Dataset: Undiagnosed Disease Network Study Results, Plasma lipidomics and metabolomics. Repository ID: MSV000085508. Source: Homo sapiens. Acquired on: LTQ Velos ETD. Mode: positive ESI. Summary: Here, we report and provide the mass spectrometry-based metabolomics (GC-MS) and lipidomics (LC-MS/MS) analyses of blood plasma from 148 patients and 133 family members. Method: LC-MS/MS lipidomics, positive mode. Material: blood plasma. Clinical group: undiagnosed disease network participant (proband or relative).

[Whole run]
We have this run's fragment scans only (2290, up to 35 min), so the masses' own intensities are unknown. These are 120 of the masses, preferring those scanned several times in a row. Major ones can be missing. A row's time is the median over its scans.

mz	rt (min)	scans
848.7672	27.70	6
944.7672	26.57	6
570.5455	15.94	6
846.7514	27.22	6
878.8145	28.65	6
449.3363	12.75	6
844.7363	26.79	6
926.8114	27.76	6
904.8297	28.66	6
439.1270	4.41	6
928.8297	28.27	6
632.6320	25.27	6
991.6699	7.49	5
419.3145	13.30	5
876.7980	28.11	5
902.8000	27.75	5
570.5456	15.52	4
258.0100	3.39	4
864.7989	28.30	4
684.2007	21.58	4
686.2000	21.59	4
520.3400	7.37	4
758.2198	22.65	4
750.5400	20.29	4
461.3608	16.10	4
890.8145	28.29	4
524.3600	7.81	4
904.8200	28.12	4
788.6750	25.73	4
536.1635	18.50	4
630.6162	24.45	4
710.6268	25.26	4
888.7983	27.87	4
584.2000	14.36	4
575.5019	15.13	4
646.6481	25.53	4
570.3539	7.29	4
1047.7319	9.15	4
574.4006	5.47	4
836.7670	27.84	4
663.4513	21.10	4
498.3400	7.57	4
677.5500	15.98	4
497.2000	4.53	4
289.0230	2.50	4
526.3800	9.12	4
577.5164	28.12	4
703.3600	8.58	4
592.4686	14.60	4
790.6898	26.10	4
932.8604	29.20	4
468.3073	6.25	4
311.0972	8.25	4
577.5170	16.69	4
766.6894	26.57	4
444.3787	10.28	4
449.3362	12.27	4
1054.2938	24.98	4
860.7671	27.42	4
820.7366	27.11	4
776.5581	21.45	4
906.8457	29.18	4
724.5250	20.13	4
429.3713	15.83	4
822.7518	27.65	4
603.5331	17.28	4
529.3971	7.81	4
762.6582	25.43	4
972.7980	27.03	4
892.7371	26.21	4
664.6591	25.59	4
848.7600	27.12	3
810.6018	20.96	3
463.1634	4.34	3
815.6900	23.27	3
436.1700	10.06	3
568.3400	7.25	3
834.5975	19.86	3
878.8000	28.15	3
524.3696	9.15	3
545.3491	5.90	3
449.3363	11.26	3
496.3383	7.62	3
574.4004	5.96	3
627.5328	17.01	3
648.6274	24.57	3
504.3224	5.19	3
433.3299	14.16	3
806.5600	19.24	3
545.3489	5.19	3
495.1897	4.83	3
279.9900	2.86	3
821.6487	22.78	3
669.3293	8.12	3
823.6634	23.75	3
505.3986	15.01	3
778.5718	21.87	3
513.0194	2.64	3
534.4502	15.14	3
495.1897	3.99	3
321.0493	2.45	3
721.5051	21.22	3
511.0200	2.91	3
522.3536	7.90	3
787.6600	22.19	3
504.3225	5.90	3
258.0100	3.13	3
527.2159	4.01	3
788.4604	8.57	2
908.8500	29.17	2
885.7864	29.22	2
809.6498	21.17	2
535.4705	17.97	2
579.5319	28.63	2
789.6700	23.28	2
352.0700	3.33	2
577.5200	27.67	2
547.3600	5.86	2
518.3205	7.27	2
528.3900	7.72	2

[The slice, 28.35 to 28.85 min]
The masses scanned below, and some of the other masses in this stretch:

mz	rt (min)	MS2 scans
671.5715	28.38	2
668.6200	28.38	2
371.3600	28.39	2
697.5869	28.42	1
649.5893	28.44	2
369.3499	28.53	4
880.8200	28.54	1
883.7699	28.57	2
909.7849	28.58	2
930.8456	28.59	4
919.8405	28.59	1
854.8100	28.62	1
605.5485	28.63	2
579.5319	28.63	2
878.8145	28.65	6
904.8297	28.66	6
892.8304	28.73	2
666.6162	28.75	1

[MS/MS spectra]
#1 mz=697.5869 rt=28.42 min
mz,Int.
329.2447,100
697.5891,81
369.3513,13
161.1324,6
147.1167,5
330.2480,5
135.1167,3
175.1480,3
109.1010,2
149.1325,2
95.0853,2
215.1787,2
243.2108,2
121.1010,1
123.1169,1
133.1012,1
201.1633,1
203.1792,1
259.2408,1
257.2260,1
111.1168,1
C47H78NaO2+; most likely C47H78O2 as [M+Na]+. No structure assigned. Estimated probability 0.95. Likely class: Steroids and steroid derivatives.
Annotated peaks: 147.1167 C11H15+ | 161.1324 C12H17+ | 329.2447 C20H34NaO2+ | 369.3513 C27H45+ | 697.5891 C47H78NaO2+ precursor

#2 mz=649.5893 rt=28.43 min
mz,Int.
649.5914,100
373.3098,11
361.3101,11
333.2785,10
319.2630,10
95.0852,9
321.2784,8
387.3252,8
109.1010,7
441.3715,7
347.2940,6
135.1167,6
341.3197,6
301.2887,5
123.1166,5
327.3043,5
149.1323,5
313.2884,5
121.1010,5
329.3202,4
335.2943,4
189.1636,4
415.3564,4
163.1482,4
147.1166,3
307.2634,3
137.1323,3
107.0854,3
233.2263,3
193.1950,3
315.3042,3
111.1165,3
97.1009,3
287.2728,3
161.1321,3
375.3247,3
Ion formula probably C45H77O2+. Estimated probability 0.77.
Annotated peaks: 95.0852 C7H11+ | 97.1009 C7H13+ | 107.0854 C8H11+ | 109.1010 C8H13+ | 111.1165 C8H15+ | 121.1010 C9H13+ | 123.1166 C9H15+ | 135.1167 C10H15+ | 137.1323 C10H17+ | 147.1166 C11H15+ | 149.1323 C11H17+ | 161.1321 C12H17+ | 163.1482 C12H19+ | 189.1636 C14H21+ | 193.1950 C14H25+ | 233.2263 C17H29+ | 287.2728 C21H35+ | 301.2887 C22H37+ | 307.2634 C20H35O2+ | 313.2884 C23H37+ | 315.3042 C23H39+ | 319.2630 C21H35O2+ | 321.2784 C21H37O2+ | 327.3043 C24H39+ | 329.3202 C24H41+ | 333.2785 C22H37O2+ | 335.2943 C22H39O2+ | 341.3197 C25H41+ | 347.2940 C23H39O2+ | 361.3101 C24H41O2+ | 373.3098 C25H41O2+ | 375.3247 C25H43O2+ | 387.3252 C26H43O2+ | 415.3564 C28H47O2+ | 441.3715 C30H49O2+ | 649.5914 C45H77O2+ precursor

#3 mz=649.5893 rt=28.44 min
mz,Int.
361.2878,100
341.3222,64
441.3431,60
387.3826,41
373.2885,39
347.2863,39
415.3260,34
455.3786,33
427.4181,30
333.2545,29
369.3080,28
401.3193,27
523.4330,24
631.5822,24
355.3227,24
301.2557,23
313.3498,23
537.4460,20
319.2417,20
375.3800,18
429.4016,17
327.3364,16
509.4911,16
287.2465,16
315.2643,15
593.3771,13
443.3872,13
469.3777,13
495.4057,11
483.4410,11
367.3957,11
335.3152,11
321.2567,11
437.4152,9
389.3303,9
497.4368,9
Ion formula probably C45H77O2+. A better scan would help confirm this. Some main peaks are unassigned, so the spectrum may be mixed.

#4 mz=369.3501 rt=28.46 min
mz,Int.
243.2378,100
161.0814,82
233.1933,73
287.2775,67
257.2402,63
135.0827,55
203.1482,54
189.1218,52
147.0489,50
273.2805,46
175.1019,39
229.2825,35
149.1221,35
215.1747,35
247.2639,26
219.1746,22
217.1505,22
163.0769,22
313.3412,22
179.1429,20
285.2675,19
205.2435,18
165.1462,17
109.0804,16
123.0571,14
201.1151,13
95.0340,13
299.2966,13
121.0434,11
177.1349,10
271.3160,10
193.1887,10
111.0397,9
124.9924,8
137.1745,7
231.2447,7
Ion formula probably C27H45+. A better scan would help confirm this. Some main peaks are unassigned, so the spectrum may be mixed.

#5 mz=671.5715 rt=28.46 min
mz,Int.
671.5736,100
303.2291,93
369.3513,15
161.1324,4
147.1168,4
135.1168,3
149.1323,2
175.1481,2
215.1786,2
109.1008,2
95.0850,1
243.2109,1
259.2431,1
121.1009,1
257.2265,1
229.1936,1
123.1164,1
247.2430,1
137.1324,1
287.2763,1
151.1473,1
Level 3: C45H76O2 | [M+Na]+ | CE 18:2 or isomer. (cholesteryl ester).
Annotated peaks: 121.1009 C9H13+ | 161.1324 C12H17+ | 303.2291 C18H32NaO2+ | 369.3513 C27H45+ | 671.5736 C45H76NaO2+ precursor

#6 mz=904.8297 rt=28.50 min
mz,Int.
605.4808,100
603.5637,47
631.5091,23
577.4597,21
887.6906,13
Ion formula probably C57H110NO6+. Some main peaks are unassigned, so the spectrum may be mixed.

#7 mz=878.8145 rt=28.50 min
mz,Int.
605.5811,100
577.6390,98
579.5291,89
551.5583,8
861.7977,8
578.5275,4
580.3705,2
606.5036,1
Ion formula probably C55H108NO6+.

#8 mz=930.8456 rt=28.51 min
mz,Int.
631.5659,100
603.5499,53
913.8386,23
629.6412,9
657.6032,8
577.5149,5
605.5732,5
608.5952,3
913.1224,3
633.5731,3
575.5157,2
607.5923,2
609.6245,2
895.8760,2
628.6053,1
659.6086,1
Ion formula probably C59H112NO6+.
Annotated peaks: 631.5659 C41H75O4+ | 657.6032 C40H81O6+

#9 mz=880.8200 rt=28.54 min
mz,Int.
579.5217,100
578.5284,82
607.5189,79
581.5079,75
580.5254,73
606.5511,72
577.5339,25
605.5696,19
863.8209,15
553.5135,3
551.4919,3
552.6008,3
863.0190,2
Ion formula C55H108NO6+; adduct and structure open. What was isolated is the M+2 isotope of that ion.

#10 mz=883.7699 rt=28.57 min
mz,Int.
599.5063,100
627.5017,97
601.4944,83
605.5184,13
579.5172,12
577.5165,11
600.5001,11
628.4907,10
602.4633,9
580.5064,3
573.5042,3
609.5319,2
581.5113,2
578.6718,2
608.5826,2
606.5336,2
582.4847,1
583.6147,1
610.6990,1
Ion formula probably C55H104NaO6+. A better scan would help confirm this.

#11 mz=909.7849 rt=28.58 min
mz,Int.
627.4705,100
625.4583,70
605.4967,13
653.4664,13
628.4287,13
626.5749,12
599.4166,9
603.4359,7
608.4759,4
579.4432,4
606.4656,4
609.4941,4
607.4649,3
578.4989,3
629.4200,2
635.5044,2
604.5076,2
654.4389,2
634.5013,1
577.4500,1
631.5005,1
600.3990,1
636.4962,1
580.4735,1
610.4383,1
Ion formula C57H106NaO6+; adduct and structure open. A better scan would help confirm this. Some main peaks are unassigned, so the spectrum may be mixed.

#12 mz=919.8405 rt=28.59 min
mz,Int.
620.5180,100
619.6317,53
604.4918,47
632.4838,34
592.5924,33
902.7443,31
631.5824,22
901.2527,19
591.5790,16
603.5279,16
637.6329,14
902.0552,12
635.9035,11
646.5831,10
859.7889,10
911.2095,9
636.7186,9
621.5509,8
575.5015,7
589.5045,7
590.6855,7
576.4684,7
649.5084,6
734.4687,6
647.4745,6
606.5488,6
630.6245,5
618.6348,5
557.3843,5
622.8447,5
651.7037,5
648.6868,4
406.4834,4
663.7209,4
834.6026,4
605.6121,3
Ion formula probably C57H111N2O6+. Another ion of the same compound would help confirm this.

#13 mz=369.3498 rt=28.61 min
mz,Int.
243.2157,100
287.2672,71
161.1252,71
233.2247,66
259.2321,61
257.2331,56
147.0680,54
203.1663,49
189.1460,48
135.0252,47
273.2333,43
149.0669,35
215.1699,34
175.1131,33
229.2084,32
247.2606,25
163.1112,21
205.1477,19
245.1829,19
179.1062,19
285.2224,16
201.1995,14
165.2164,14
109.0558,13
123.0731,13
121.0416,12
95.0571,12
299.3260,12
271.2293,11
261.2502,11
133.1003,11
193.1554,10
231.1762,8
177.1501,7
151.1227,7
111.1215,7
Ion formula C27H45+; adduct and structure open. A better scan would help confirm this. Some main peaks are unassigned, so the spectrum may be mixed.

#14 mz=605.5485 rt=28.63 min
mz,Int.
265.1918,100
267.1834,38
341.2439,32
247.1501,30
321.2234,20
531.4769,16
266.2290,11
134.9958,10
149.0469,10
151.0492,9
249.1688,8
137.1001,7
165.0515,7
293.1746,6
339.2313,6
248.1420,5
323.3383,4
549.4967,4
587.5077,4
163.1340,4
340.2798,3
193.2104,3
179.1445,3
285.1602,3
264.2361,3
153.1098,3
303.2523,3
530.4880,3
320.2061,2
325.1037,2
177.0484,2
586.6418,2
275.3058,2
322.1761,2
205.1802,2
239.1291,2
Ion formula C39H73O4+; adduct and structure open. A better scan would help confirm this.

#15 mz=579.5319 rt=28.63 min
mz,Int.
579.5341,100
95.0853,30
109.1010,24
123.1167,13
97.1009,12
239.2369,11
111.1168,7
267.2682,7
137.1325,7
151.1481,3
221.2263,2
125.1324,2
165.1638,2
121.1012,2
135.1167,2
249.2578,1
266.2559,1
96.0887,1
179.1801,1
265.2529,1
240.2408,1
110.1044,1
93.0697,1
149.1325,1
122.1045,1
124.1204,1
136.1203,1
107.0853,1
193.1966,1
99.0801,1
Ion formula probably C37H71O4+.
Annotated peaks: 95.0853 C7H11+ | 97.1009 C7H13+ | 109.1010 C8H13+ | 111.1168 C8H15+ | 121.1012 C9H13+ | 123.1167 C9H15+ | 125.1324 C9H17+ | 135.1167 C10H15+ | 137.1325 C10H17+ | 151.1481 C11H19+ | 165.1638 C12H21+ | 221.2263 C16H29+ | 239.2369 C16H31O+ | 249.2578 C18H33+ | 267.2682 C18H35O+ | 579.5341 C37H71O4+ precursor

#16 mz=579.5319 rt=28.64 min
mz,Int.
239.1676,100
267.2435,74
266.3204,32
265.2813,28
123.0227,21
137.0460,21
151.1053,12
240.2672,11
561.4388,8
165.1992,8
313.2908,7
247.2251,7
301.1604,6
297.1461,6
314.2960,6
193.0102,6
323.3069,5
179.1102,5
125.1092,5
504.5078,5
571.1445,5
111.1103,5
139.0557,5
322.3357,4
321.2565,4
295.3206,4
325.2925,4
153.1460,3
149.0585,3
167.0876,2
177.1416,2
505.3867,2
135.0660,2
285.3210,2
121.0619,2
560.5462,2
Ion formula C37H71O4+; adduct and structure open. A better scan would help confirm this.

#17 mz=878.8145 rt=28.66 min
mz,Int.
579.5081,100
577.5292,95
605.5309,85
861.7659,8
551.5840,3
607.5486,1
Ion formula C55H108NO6+; adduct and structure open. A better scan would help confirm this. Some main peaks are unassigned, so the spectrum may be mixed.

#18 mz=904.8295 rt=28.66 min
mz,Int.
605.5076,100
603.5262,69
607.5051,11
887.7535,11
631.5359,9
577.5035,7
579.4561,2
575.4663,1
Ion formula C57H110NO6+; adduct and structure open. A better scan would help confirm this. Some main peaks are unassigned, so the spectrum may be mixed.

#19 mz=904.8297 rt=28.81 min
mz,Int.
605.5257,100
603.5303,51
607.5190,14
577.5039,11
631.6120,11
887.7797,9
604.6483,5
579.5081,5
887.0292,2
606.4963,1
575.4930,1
Ion formula probably C57H110NO6+. A better scan would help confirm this. Some main peaks are unassigned, so the spectrum may be mixed.

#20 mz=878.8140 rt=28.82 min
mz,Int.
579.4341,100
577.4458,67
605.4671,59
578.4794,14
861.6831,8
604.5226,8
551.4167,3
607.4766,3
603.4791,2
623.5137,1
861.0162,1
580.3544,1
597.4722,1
Ion formula probably C55H108NO6+. A better scan would help confirm this. Some main peaks are unassigned, so the spectrum may be mixed.

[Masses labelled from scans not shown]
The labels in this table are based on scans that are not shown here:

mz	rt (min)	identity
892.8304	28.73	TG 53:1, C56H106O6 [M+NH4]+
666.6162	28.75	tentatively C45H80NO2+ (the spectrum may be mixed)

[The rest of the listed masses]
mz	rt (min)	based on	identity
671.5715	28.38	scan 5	tentatively CE 18:2 or an isomer, C45H76O2 [M+Na]+
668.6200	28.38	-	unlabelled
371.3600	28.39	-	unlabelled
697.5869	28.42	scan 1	probably C47H78O2 [M+Na]+
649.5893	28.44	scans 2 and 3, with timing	probably [M+H]+ of the molecule that gives 671.5715 (tentatively CE 18:2 or an isomer)
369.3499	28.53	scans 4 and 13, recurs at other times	tentatively C27H45+ (the spectrum may be mixed) (perhaps background, or a peak's tail)
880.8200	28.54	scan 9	perhaps an isotope peak of C55H108NO6+
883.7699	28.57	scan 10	tentatively C55H104NaO6+
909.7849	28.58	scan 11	probably C57H106NaO6+ (the spectrum may be mixed)
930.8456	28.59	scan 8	tentatively C59H112NO6+
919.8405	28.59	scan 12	tentatively C57H111N2O6+
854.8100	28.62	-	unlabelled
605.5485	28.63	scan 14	probably C39H73O4+
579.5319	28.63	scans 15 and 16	tentatively C37H71O4+
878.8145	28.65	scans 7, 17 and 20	tentatively C55H108NO6+
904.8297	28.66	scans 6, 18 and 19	tentatively C57H110NO6+ (the spectrum may be mixed)

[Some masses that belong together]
- At 28.38 min, 2 masses probably come from one molecule, tentatively CE 18:2 or an isomer (C45H76O2): 671.5715 [M+Na]+ and 649.5893 [M+H]+.